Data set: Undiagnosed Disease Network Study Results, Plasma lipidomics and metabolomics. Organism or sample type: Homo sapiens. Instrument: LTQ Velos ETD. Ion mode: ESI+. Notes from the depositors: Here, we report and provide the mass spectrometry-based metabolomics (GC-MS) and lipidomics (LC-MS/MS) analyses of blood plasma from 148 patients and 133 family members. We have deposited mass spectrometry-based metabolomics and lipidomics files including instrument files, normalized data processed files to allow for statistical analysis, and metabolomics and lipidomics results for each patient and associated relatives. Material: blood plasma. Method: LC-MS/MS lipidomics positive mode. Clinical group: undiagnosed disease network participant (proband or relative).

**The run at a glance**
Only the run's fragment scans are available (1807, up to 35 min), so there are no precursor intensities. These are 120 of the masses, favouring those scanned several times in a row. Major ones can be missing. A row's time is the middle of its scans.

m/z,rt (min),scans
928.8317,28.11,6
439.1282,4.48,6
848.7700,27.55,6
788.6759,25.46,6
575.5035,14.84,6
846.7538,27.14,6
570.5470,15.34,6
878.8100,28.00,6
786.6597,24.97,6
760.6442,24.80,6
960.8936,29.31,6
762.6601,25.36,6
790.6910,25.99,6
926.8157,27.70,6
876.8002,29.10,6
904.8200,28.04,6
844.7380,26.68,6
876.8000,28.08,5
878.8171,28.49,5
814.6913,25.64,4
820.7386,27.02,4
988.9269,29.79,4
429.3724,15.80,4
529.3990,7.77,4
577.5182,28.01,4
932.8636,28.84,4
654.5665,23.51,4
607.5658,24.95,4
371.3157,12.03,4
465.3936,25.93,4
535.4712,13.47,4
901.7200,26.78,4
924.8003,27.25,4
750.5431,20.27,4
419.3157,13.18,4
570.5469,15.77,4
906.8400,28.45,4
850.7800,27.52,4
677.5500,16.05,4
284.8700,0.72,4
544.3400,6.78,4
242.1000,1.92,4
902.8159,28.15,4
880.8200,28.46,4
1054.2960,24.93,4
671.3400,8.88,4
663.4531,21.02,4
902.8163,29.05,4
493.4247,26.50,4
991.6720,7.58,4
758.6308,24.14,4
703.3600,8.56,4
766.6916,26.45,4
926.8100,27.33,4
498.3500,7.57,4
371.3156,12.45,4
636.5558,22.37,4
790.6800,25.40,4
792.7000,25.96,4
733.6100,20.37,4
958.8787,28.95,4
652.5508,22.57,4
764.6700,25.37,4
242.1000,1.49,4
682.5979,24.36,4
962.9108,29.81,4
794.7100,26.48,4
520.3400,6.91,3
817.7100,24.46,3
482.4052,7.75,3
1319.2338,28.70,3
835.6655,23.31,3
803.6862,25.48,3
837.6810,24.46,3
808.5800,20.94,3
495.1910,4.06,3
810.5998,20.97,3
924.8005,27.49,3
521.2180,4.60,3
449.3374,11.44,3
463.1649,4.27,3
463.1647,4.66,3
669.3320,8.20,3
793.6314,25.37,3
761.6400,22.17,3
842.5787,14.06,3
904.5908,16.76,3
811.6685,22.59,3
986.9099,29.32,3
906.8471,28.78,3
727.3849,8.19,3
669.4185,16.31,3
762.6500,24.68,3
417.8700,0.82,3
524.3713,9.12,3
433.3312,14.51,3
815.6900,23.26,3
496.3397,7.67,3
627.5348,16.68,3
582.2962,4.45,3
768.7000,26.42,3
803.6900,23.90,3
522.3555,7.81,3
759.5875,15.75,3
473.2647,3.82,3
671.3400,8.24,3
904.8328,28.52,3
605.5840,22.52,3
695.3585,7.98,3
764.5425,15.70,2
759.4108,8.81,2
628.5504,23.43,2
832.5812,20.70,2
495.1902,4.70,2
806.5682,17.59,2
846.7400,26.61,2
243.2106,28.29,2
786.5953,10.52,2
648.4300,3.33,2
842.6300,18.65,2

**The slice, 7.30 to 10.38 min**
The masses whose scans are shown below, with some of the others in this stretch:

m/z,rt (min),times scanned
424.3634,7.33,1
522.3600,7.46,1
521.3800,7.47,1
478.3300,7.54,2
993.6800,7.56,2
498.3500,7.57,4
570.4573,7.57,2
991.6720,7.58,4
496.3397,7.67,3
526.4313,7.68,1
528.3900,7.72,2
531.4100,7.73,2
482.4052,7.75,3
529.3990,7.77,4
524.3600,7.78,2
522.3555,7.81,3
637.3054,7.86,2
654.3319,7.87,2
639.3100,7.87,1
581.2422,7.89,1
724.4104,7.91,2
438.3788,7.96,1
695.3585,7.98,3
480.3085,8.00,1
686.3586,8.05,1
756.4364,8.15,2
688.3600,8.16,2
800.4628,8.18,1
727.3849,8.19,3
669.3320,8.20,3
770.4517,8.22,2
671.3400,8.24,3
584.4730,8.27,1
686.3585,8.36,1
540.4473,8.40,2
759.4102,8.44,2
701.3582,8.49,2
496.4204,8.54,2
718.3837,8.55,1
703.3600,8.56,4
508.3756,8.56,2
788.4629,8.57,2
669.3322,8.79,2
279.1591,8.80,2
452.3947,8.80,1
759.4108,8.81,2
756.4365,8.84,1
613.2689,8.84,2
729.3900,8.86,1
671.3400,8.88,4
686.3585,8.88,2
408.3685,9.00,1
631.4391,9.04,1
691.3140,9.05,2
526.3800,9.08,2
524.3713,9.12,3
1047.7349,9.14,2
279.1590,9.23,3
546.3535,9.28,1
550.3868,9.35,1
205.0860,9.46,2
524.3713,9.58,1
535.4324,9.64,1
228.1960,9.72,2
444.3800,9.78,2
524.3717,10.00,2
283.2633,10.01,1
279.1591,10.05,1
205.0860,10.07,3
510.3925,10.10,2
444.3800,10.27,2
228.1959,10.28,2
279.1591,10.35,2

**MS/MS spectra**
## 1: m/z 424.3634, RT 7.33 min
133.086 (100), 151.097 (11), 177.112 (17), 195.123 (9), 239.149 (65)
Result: [M+NH4]+ of C22H46O6; probably Laureth-5, CCCCCCCCCCCCOCCOCCOCCOCCOCCO or a near isomer. Confidence 0.79.
Fragment ions: 151.097 C6H15O4+; 195.123 C8H19O5+; 239.149 C10H23O6+
Structure candidates for C22H46O6 [M+NH4]+, most likely first: Laureth-5, CCCCCCCCCCCCOCCOCCOCCOCCOCCO: 0.44; CCCCCCCCCCC(C)OCCOCCOCCOCCOCCO: 0.17; CCCCCCCCCC(CC)OCCOCCOCCOCCOCCO: 0.04; CCCCCCCC(CCCC)OCCOCCOCCOCCOCCO: 0.03; none of these: 0.32

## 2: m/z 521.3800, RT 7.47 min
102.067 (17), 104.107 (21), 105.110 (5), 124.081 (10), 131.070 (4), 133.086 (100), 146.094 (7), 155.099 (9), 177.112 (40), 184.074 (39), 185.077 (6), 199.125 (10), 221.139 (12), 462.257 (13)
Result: Low-mass fragments fit 133.086 C6H13O3+, 104.107 C5H14NO+. Often a marker: 133.086 (polyethylene glycol unit), 104.107 (choline); isomers are possible.

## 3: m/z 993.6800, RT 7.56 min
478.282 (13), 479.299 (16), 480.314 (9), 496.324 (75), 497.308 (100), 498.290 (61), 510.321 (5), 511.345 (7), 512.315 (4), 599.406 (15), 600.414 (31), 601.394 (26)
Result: Best ion formula, uncertain: C48H101N2O14P2+. What was isolated is the M+2 isotope of that ion. Confidence 0.52.

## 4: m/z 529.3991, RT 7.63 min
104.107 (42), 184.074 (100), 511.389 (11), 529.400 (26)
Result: Formula candidates: C32H53N2O4+ 0.81; C25H58N2O7P+ 0.17. The first would be C32H52N2O4 as [M+H]+. Assuming C32H53N2O4+: fragment formulas: 511.389 C32H51N2O3+, 104.107 C5H14NO+. Losses from the precursor: H2O to 511.389.

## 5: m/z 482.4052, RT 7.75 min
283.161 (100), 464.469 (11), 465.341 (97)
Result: Composition C25H56NO7+; not identified further. This scan alone may not settle the call. Some main peaks are unassigned, so the spectrum may be mixed.

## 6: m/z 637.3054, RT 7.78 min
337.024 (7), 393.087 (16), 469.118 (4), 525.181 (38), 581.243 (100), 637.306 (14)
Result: Best ion formula, uncertain: C33H51O8P2+. Another ion of the same compound would help confirm this. Confidence 0.68.
Fragment ions: 337.024 C11H15O8P2+; 393.087 C15H23O8P2+; 469.118 C21H27O8P2+; 525.181 C25H35O8P2+; 581.243 C29H43O8P2+ (C4H8 lost); 637.306 C33H51O8P2+ precursor

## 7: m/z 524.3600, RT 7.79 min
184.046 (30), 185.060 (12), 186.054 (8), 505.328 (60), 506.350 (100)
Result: Best ion formula, uncertain: C26H53NO7P+. What was isolated is the M+2 isotope of that ion.

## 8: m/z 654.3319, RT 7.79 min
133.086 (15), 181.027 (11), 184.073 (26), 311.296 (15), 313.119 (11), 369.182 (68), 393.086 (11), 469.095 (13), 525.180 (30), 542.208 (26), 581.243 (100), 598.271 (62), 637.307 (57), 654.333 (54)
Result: Best ion formula, uncertain: C33H54NO8P2+. This scan alone may not settle the call. Confidence 0.71.
Fragment ions: 184.073 C5H15NO4P+; 311.296 C20H39O2+; 313.119 C15H22O5P+; 369.182 C19H30O5P+; 393.086 C15H23O8P2+; 525.180 C25H35O8P2+; 542.208 C25H38NO8P2+; 581.243 C29H43O8P2+ (C4H11N lost); 598.271 C29H46NO8P2+ (C4H8 lost); 637.307 C33H51O8P2+ (NH3 lost); 654.333 C33H54NO8P2+ precursor

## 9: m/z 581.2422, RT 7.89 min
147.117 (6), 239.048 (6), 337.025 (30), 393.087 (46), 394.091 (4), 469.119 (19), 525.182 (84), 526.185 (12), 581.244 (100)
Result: Losses from the precursor: C4H8 to 525.182. Low-mass fragments fit 147.117 C11H15+.

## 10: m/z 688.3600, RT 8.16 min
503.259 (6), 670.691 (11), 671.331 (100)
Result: Unassigned.

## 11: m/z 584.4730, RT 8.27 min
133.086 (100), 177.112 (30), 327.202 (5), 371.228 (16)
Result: Best ion formula, uncertain: C30H66NO9+. Confidence 0.66.
Fragment ions: 133.086 C6H13O3+; 177.112 C8H17O4+; 327.202 C14H31O8+; 371.228 C16H35O9+
Structure candidates for C30H62O9 [M+NH4]+, most likely first: CCCCCCCCCCCCCCOCCOCCOCCOCCOCCOCCOCCOCCO: 0.47; none of these: 0.53

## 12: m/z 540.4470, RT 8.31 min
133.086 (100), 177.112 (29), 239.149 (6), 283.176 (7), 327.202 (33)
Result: Tentatively CCCCCCCCCCCCCCOCCOCCOCCOCCOCCOCCOCCO or a related isomer (C28H58O8, [M+NH4]+). Confidence 0.51.
Fragment ions: 239.149 C10H23O6+; 283.176 C12H27O7+; 327.202 C14H31O8+

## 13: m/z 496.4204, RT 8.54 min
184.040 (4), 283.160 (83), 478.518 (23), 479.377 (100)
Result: Composition C26H58NO7+; not identified further. This scan alone may not settle the call. Some main peaks are unassigned, so the spectrum may be mixed.

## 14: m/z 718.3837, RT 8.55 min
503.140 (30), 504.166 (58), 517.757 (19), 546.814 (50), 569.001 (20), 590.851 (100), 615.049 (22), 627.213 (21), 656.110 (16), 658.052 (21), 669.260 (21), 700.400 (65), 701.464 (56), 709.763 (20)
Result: Best ion formula, uncertain: C35H62NO10P2+. Another ion of the same compound would help confirm this. Some main peaks are unassigned, so the spectrum may be mixed.

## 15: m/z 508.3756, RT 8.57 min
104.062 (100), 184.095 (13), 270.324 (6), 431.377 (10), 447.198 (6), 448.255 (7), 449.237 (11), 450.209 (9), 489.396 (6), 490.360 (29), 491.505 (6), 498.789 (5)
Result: Best ion formula, uncertain: C26H55NO6P+. Confidence 0.52.

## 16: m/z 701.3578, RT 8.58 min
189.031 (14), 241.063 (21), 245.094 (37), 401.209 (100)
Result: Best ion formula, uncertain: C35H59O10P2+. Confidence 0.75.
Fragment ions: 189.031 C7H10O4P+; 241.063 C11H14O4P+; 245.094 C11H18O4P+; 401.209 C20H34O6P+

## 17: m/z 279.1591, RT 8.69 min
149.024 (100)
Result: Tentatively Dibutyl phthalate, CCCCOC(=O)c1ccccc1C(=O)OCCCC or a related isomer (C16H22O4, [M+H]+). Confidence 0.51.
Fragment ions: 149.024 C8H5O3+

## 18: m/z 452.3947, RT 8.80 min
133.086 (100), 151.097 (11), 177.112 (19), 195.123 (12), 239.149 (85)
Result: Tentatively CCCCCCCCCCCCCCOCCOCCOCCOCCOCCO or a related isomer (C24H50O6, [M+NH4]+). Confidence 0.56. Class: Organooxygen compounds.
Fragment ions: 151.097 C6H15O4+; 195.123 C8H19O5+; 239.149 C10H23O6+

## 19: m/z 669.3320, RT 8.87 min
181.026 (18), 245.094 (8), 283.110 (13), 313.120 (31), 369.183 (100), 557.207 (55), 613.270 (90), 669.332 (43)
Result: Formula candidates: C41H46N2NaO5+ 0.10. Losses from the precursor: C4H8 to 613.270.

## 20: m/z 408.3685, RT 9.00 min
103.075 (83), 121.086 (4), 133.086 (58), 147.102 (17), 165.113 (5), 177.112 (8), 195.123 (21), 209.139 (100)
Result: Low-mass fragments fit 147.102 C7H15O3+, 133.086 C6H13O3+, 103.075 C5H11O2+. Often a marker: 133.086 (polyethylene glycol unit); isomers are possible.

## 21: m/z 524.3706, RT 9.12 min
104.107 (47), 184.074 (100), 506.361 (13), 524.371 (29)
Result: lysophosphatidylcholine; LPC 18:0; C26H54NO7P; [M+H]+.
Fragment ions: 104.107 C5H14NO+; 184.074 C5H15NO4P+; 506.361 C26H53NO6P+ (H2O lost); 524.371 C26H55NO7P+ precursor

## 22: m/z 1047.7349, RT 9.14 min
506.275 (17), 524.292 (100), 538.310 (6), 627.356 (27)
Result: Appears at about the same time as scan 21, and together they fit one molecule, C26H54NO7P, as [M+H]+ there and [2M+H]+ here. So this ion is probably C52H109N2O14P2+.

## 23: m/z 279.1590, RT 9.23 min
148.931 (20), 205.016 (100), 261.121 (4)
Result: Best ion formula, uncertain: C16H23O4+. Some main peaks are unassigned, so the spectrum may be mixed.

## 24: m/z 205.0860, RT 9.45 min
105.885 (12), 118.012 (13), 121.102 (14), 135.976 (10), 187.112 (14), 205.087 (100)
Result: Composition C12H13O3+; not identified further. This scan alone may not settle the call.

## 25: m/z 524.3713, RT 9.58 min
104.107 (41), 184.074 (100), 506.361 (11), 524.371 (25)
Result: lysophosphatidylcholine; LPC 18:0; C26H54NO7P; [M+H]+.
Fragment ions: 104.107 C5H14NO+; 184.074 C5H15NO4P+; 506.361 C26H53NO6P+ (H2O lost); 524.371 C26H55NO7P+ precursor

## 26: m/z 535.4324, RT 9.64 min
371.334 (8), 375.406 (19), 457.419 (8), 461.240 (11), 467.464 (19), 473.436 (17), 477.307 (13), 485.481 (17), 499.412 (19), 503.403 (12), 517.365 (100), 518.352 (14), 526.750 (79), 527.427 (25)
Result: Best ion formula, uncertain: C33H59O5+. This scan alone may not settle the call. Some main peaks are unassigned, so the spectrum may be mixed.

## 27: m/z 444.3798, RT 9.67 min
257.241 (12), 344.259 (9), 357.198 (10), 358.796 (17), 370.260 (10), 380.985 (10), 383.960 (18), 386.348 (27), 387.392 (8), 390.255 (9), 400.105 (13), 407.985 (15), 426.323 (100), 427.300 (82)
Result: Likely siloxane background ion. This scan alone may not settle the call. Confidence 0.93.

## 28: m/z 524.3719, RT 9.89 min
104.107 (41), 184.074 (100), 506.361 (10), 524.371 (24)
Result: [M+H]+ of LPC 18:0, C26H54NO7P (rule-based lipid annotation).
Fragment ions: 104.107 C5H14NO+; 184.074 C5H15NO4P+; 506.361 C26H53NO6P+ (H2O lost); 524.371 C26H55NO7P+ precursor

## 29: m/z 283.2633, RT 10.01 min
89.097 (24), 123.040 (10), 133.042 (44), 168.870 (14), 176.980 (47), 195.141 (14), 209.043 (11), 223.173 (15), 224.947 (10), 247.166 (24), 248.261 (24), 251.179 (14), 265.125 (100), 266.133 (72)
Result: Best ion formula, uncertain: C18H35O2+. Some main peaks are unassigned, so the spectrum may be mixed.

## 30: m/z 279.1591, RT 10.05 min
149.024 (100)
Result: Tentatively Dibutyl phthalate, CCCCOC(=O)c1ccccc1C(=O)OCCCC or a related isomer (C16H22O4, [M+H]+). Confidence 0.52. Class: Benzene and substituted derivatives.
Fragment ions: 149.024 C8H5O3+

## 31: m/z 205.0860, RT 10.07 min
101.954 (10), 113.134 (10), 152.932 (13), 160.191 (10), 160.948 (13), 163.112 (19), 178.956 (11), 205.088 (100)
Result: Best ion formula, uncertain: C12H13O3+. This scan alone may not settle the call.

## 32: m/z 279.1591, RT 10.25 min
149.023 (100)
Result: Likely formula C16H22O4 ([M+H]+, ion C16H23O4+). Confidence 0.96.
Fragment ions: 149.023 C8H5O3+

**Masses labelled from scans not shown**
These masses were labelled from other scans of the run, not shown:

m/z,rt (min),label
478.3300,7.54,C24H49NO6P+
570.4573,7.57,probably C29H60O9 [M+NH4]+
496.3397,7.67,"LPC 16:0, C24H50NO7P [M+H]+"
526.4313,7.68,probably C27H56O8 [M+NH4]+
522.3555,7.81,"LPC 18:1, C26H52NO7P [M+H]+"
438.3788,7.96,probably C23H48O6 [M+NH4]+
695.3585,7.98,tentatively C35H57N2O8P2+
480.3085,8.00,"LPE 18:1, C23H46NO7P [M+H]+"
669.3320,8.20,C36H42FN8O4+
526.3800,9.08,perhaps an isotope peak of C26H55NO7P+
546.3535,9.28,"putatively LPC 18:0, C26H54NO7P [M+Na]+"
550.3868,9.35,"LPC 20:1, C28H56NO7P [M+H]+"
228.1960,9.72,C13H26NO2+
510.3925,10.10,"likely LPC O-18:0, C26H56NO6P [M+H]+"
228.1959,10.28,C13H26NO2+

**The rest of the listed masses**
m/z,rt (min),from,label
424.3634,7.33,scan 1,"likely Laureth-5 or an isomer, C22H46O6 [M+NH4]+, usually a lab contaminant"
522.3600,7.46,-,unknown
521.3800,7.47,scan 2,unknown
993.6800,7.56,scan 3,perhaps an isotope peak of C48H101N2O14P2+
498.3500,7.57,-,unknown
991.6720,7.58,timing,probably [2M+H]+ of the molecule that gives 496.3397 (LPC 16:0)
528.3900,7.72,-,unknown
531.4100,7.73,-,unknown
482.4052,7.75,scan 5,probably C25H56NO7+ (the spectrum may be mixed)
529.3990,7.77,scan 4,unknown
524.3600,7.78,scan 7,perhaps an isotope peak of C26H53NO7P+
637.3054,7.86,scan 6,tentatively C33H51O8P2+
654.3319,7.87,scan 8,tentatively C33H54NO8P2+
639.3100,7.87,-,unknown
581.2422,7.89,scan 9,unknown
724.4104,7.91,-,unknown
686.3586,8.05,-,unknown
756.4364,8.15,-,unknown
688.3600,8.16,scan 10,unknown
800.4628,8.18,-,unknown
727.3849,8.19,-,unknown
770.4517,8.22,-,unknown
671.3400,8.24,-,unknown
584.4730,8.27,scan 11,"tentatively C30H66NO9+, in a PEG-type series, so probably a contaminant"
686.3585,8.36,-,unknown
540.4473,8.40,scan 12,"tentatively CCCCCCCCCCCCCCOCCOCCOCCOCCOCCOCCOCCO or an isomer, C28H58O8 [M+NH4]+, usually a lab contaminant"
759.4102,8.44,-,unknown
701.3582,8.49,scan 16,tentatively C35H59O10P2+
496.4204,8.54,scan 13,"probably C26H58NO7+ (the spectrum may be mixed), in a PEG-type series, so probably a contaminant"
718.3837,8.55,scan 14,tentatively C35H62NO10P2+ (the spectrum may be mixed)
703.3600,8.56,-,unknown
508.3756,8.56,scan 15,tentatively C26H55NO6P+
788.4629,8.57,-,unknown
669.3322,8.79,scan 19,unknown
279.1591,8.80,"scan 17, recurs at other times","tentatively Dibutyl phthalate or an isomer, C16H22O4 [M+H]+, usually a lab contaminant (perhaps background, or a peak's tail)"
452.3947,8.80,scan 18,"tentatively CCCCCCCCCCCCCCOCCOCCOCCOCCOCCO or an isomer, C24H50O6 [M+NH4]+, usually a lab contaminant"
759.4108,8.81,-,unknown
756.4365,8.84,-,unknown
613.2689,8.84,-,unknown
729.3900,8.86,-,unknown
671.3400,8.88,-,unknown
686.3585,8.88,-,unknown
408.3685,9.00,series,"probably an ethoxylated polymer, in a series with steps of C2H4O"
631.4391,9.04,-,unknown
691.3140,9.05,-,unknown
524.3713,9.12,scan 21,"LPC 18:0, C26H54NO7P [M+H]+"
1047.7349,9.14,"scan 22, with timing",probably [2M+H]+ of the molecule that gives 524.3713 (LPC 18:0)
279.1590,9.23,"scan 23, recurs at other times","tentatively C16H23O4+ (the spectrum may be mixed) (perhaps background, or a peak's tail)"
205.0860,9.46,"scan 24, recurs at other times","probably C12H13O3+ (perhaps background, or a peak's tail)"
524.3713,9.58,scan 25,"LPC 18:0, C26H54NO7P [M+H]+"
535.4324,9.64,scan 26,tentatively C33H59O5+ (the spectrum may be mixed)
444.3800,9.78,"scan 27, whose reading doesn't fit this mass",unknown
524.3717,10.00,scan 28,"LPC 18:0, C26H54NO7P [M+H]+"
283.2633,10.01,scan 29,tentatively C18H35O2+ (the spectrum may be mixed)
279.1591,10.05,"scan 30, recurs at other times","tentatively Dibutyl phthalate or an isomer, C16H22O4 [M+H]+, usually a lab contaminant (perhaps background, or a peak's tail)"
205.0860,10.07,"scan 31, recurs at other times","tentatively C12H13O3+ (perhaps background, or a peak's tail)"
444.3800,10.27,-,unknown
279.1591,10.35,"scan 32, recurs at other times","probably C16H22O4 [M+H]+ (perhaps background, or a peak's tail)"

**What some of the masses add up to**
- At 7.67 min, 2 masses probably come from one molecule, LPC 16:0 (C24H50NO7P): 496.3397 [M+H]+ and 991.6720 [2M+H]+.
- At 9.12 min, 2 masses probably come from one molecule, LPC 18:0 (C26H54NO7P): 524.3713 [M+H]+ and 1047.7349 [2M+H]+.